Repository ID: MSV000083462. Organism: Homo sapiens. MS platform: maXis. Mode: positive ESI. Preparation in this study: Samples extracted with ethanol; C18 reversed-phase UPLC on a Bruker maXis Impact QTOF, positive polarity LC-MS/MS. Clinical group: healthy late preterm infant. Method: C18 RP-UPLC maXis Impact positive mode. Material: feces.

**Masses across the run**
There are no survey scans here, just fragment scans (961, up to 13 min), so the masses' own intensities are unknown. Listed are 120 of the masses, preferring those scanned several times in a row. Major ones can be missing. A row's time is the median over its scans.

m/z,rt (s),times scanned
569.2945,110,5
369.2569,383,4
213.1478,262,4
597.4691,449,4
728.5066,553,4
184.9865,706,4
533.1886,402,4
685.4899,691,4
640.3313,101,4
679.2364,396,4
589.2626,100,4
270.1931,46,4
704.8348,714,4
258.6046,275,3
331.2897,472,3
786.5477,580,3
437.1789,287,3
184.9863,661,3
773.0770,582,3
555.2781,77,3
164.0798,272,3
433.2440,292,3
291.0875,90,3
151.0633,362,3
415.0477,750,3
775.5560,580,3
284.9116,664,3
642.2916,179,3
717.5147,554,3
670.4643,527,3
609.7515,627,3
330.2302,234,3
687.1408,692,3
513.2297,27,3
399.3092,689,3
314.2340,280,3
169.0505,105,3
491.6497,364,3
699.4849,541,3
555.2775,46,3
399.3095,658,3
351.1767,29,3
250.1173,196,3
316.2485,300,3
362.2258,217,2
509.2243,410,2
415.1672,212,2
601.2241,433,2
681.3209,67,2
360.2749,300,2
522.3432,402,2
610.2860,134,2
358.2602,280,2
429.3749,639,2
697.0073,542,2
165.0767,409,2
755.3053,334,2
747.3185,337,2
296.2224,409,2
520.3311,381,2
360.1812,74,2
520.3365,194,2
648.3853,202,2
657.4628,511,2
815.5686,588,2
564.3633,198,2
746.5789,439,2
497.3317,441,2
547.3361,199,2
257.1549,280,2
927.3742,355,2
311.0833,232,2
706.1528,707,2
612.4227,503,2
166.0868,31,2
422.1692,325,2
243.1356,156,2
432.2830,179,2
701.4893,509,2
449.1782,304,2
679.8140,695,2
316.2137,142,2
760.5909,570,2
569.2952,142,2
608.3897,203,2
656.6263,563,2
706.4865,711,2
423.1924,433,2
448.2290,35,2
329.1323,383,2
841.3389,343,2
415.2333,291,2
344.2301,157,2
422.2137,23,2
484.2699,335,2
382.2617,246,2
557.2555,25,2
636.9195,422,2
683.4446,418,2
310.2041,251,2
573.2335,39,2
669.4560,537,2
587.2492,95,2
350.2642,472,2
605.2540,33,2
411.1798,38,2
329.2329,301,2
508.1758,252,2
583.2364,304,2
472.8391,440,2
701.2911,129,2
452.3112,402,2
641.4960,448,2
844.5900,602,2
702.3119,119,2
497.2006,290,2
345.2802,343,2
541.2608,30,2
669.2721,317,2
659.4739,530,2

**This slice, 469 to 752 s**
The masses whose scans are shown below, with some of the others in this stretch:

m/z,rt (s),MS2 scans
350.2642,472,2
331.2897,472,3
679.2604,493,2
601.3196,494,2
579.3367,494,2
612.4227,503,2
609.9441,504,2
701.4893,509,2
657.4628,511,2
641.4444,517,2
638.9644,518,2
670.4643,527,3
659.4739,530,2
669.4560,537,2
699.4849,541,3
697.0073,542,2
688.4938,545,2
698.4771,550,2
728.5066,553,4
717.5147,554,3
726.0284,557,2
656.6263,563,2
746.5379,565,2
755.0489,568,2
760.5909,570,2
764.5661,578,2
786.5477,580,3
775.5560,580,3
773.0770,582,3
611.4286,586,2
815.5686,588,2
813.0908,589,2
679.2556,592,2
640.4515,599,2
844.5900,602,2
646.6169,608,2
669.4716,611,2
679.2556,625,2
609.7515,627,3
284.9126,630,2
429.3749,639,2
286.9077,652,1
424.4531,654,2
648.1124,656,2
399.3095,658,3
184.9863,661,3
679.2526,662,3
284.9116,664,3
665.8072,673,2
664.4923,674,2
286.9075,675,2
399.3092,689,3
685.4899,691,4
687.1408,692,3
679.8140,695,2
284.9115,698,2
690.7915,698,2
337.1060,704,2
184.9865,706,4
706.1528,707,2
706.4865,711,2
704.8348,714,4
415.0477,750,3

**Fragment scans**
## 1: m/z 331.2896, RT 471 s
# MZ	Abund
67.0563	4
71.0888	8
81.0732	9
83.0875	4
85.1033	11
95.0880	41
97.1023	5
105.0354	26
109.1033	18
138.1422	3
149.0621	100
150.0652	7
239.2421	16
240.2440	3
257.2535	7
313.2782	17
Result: Neutral losses: H2O to 313.2782. Low-mass fragments fit 109.1033 C8H13+, 97.1023 C7H13+, 95.0880 C7H11+, 85.1033 C6H13+. Formula: undetermined. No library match.

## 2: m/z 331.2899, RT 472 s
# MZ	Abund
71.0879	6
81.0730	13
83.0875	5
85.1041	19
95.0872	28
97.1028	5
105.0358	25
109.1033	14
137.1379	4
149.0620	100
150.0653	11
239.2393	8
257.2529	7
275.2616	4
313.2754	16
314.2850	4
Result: Low-mass fragments fit 109.1033 C8H13+, 97.1028 C7H13+, 95.0872 C7H11+, 83.0875 C6H11+, 71.0879 C5H11+. Formula: undetermined. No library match.

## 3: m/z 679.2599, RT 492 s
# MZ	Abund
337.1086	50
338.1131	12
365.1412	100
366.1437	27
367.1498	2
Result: Ranked ion formulas (unconfirmed): C33H43O15+ 0.41; C31H44NaO15+ 0.09. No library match.

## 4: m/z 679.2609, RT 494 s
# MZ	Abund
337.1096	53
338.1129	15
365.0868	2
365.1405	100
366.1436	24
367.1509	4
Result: Ranked ion formulas (unconfirmed): C33H43O15+ 0.37. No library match.

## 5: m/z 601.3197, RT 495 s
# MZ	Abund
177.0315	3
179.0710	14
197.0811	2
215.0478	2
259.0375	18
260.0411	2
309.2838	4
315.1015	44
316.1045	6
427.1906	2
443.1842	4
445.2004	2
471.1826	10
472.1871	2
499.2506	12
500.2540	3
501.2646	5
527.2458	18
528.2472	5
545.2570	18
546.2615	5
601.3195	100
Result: Likely formula C28H51O10P ([M+Na]+, ion C28H51NaO10P+). This scan alone may not settle the call. Estimated probability 0.74.
Annotated peaks: 601.3195 C28H51NaO10P+ (precursor); 545.2570 C24H43NaO10P+; 527.2458 C24H41NaO9P+; 471.1826 C20H33NaO9P+; 443.1842 C19H33NaO8P+; 427.1906 C19H33NaO7P+; 309.2838 C20H37O2+

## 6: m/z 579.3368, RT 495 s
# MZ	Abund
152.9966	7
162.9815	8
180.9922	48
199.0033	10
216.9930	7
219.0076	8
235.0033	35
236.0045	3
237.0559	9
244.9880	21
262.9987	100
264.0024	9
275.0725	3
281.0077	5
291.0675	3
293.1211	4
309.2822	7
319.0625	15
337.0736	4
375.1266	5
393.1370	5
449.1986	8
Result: Comes out with scan 5, and the two masses fit one molecule, C28H51O10P, as [M+Na]+ there and [M+H]+ here. That would make the ion C28H52O10P+.

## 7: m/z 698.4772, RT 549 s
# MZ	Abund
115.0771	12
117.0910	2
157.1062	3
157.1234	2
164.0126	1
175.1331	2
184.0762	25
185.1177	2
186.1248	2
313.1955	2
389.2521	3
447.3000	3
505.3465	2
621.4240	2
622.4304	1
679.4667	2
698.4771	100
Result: phosphatidylcholine; PC 30:4; C38H68NO8P; [M+H]+.
Annotated peaks: 698.4771 C38H69NO8P+ (precursor); 505.3465 C30H50O4P+; 185.1177 C10H17O3+; 175.1331 C9H19O3+; 157.1234 C9H17O2+; 117.0910 C6H13O2+; 115.0771 C6H11O2+

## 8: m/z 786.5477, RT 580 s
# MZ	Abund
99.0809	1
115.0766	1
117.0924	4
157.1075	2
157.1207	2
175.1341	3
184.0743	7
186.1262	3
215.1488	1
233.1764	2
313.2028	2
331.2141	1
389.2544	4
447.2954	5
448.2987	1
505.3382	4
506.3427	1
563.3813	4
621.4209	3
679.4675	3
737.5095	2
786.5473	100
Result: Tentative composition C44H78NNaO7P+. Another ion of the same compound would help confirm this. Estimated probability 0.76.
Annotated peaks: 786.5473 C44H78NNaO7P+ (precursor); 233.1764 C12H25O4+; 186.1262 C11H17NNa+; 175.1341 C9H19O3+; 117.0924 C6H13O2+; 115.0766 C6H11O2+; 99.0809 C6H11O+

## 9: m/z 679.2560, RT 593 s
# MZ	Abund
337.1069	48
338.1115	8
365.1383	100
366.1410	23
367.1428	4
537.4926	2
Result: Ranked ion formulas (unconfirmed): C33H43O15+ 0.16. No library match.

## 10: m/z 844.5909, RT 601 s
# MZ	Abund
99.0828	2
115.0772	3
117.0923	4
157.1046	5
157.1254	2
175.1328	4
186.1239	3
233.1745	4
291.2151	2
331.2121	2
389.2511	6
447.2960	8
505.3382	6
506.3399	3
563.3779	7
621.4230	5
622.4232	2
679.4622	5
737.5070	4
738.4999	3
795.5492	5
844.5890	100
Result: Low-mass fragments fit 99.0828 C6H11O+. Formula: undetermined. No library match.

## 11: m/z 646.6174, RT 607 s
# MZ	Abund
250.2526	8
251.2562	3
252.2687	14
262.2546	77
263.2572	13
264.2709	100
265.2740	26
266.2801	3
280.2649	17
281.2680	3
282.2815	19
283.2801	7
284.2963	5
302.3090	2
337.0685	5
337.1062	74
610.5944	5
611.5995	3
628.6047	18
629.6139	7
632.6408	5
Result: ceramide; Cer 42:3;O2; C42H79NO3; [M+H]+. Sum composition; the individual chains are not resolved.
Annotated peaks: 628.6047 C42H78NO2+; 610.5944 C42H76NO+; 284.2963 C18H38NO+; 282.2815 C18H36NO+; 280.2649 C18H34NO+; 264.2709 C18H34N+; 262.2546 C18H32N+; 252.2687 C17H34N+; 250.2526 C17H32N+

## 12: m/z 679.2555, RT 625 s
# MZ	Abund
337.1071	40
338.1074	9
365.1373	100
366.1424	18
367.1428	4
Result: Ranked ion formulas (unconfirmed): C33H43O15+ 0.16; C40H39O10+ 0.09. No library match.

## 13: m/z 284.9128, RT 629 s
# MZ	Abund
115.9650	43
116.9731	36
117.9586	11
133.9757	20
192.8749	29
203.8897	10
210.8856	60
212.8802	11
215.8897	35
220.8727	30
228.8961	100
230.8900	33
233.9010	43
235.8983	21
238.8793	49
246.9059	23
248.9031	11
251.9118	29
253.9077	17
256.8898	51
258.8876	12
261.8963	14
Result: Reads as inorganic or metal-containing ion. Estimated probability 0.80.

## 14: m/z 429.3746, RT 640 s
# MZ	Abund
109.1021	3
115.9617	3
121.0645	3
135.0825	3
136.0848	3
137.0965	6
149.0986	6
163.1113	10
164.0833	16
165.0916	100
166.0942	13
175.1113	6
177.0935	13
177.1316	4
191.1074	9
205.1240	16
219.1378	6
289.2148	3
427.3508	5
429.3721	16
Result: Likely formula C29H48O2 ([M+H]+, ion C29H49O2+). Estimated probability 0.73. Likely class: Prenol lipids.
Annotated peaks: 429.3721 C29H49O2+ (precursor); 219.1378 C14H19O2+; 205.1240 C13H17O2+; 191.1074 C12H15O2+; 177.0935 C11H13O2+; 175.1113 C12H15O+; 165.0916 C10H13O2+; 163.1113 C11H15O+; 149.0986 C10H13O+; 137.0965 C9H13O+

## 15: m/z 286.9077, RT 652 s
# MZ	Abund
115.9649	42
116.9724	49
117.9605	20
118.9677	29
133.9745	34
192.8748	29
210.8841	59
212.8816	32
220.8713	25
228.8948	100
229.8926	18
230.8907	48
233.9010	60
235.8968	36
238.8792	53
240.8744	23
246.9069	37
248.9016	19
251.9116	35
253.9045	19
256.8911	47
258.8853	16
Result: Reads as inorganic or metal-containing ion. Estimated probability 0.80.

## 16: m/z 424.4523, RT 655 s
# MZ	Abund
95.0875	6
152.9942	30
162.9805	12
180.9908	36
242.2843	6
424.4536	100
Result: Ion formula C28H58NO+; adduct and structure open. This scan alone may not settle the call.

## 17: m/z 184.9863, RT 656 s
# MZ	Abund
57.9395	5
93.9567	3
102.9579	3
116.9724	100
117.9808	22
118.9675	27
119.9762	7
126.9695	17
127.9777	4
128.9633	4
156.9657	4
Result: Reads as inorganic or metal-containing ion. Estimated probability 0.80.

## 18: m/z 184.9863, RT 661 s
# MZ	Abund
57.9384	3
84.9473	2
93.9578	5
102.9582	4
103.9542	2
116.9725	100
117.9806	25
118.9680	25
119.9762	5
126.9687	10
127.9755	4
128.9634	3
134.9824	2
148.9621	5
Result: Reads as inorganic or metal-containing ion. Estimated probability 0.80.

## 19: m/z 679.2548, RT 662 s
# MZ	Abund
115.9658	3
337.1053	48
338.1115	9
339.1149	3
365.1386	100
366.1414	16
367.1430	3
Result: Ranked ion formulas (unconfirmed): C33H44O13P+ 0.10. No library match.

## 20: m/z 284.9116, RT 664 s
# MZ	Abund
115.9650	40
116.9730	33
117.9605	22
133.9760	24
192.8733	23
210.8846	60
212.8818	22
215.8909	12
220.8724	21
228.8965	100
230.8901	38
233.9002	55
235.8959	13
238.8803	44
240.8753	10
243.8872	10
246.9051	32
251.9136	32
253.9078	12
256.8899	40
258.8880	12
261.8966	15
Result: Reads as inorganic or metal-containing ion. Estimated probability 0.80.

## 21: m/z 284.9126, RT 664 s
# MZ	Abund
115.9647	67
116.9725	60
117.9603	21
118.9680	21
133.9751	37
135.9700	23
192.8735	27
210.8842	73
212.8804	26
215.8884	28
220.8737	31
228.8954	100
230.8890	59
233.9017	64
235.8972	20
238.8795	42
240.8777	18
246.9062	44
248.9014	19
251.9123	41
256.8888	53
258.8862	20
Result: Reads as inorganic or metal-containing ion. Estimated probability 0.80.

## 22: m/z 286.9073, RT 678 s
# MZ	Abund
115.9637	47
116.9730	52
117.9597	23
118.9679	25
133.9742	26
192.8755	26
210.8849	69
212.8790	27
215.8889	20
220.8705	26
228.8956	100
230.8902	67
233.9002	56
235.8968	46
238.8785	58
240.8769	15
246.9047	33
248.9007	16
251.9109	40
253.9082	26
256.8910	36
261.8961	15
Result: Reads as inorganic or metal-containing ion. Estimated probability 0.80.

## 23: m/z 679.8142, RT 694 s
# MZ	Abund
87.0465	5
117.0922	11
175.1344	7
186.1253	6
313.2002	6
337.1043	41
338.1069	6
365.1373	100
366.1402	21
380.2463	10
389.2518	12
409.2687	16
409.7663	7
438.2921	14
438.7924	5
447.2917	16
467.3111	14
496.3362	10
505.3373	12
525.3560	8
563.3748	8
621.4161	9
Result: Low-mass fragments fit 87.0465 C4H7O2+. Formula: undetermined. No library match.

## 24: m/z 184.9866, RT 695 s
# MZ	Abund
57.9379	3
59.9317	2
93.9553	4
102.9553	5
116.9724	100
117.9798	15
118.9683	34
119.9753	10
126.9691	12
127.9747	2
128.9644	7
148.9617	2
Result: Reads as inorganic or metal-containing ion. Estimated probability 0.80.

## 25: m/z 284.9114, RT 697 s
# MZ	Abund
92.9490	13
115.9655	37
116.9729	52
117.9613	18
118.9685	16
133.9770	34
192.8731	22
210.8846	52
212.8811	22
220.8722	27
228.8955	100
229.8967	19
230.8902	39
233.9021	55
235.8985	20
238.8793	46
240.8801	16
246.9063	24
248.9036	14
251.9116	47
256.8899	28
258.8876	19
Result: Reads as inorganic or metal-containing ion. Estimated probability 0.80.

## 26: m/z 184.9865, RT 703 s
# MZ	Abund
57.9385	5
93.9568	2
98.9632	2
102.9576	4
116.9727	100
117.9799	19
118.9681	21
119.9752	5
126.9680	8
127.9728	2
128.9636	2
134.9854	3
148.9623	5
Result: Reads as inorganic or metal-containing ion. Estimated probability 0.80.

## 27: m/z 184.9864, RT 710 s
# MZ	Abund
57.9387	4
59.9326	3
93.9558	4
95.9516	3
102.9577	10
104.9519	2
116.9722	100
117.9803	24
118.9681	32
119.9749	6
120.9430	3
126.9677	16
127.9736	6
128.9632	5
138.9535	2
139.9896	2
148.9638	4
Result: Reads as inorganic or metal-containing ion. Estimated probability 0.80.

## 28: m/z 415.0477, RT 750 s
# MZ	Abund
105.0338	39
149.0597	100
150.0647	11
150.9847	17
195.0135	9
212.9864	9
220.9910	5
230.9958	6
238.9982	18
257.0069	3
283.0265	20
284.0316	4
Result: Ranked ion formulas (unconfirmed): C14H16NaO13+ 0.11; C18H16NaO8S+ 0.08. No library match.

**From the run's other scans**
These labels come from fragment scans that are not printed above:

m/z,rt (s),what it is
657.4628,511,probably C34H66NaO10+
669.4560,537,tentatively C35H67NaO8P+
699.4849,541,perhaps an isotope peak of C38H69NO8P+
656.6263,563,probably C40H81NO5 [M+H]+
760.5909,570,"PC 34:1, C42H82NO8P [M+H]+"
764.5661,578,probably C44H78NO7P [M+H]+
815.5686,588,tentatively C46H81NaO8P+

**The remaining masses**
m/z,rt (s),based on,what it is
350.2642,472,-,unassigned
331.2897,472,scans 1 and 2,unassigned
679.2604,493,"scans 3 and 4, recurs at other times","unassigned (perhaps background, or a peak's tail)"
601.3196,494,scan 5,probably C28H51O10P [M+Na]+
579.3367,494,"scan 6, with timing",probably [M+H]+ of the molecule that gives 601.3196 (C28H51O10P)
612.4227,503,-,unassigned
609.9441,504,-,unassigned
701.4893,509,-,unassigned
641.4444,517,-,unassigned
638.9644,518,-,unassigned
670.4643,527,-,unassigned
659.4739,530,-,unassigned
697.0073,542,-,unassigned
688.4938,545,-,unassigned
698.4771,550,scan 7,"PC 30:4, C38H68NO8P [M+H]+"
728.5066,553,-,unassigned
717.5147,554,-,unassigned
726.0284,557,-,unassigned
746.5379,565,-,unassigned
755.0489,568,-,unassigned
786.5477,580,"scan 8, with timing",probably [M+Na]+ of the molecule that gives 764.5661 (C44H78NO7P)
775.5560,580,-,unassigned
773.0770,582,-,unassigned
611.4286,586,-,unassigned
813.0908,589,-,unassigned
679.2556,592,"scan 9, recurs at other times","unassigned (perhaps background, or a peak's tail)"
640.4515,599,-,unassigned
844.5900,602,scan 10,unassigned
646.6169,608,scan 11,"Cer 42:3;O2, C42H79NO3 [M+H]+"
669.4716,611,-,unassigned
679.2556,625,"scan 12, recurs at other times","unassigned (perhaps background, or a peak's tail)"
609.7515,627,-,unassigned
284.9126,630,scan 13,probably an inorganic or metal-containing ion
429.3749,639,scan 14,probably C29H48O2 [M+H]+
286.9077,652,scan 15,probably an inorganic or metal-containing ion
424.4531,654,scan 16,probably C28H58NO+
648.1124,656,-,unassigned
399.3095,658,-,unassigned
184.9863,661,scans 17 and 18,probably an inorganic or metal-containing ion
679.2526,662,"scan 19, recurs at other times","unassigned (perhaps background, or a peak's tail)"
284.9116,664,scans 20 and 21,probably an inorganic or metal-containing ion
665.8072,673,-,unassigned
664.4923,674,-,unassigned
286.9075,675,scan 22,probably an inorganic or metal-containing ion
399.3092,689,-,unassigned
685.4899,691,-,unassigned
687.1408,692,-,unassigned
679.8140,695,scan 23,unassigned
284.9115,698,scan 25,probably an inorganic or metal-containing ion
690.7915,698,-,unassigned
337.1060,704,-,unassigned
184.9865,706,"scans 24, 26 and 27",probably an inorganic or metal-containing ion
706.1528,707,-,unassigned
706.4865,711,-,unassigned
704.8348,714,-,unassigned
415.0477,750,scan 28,unassigned

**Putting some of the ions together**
- At 494 s, 2 masses probably come from one molecule, C28H51O10P: 601.3196 [M+Na]+ and 579.3367 [M+H]+.
- At 578 s, 2 masses probably come from one molecule, C44H78NO7P: 764.5661 [M+H]+ and 786.5477 [M+Na]+.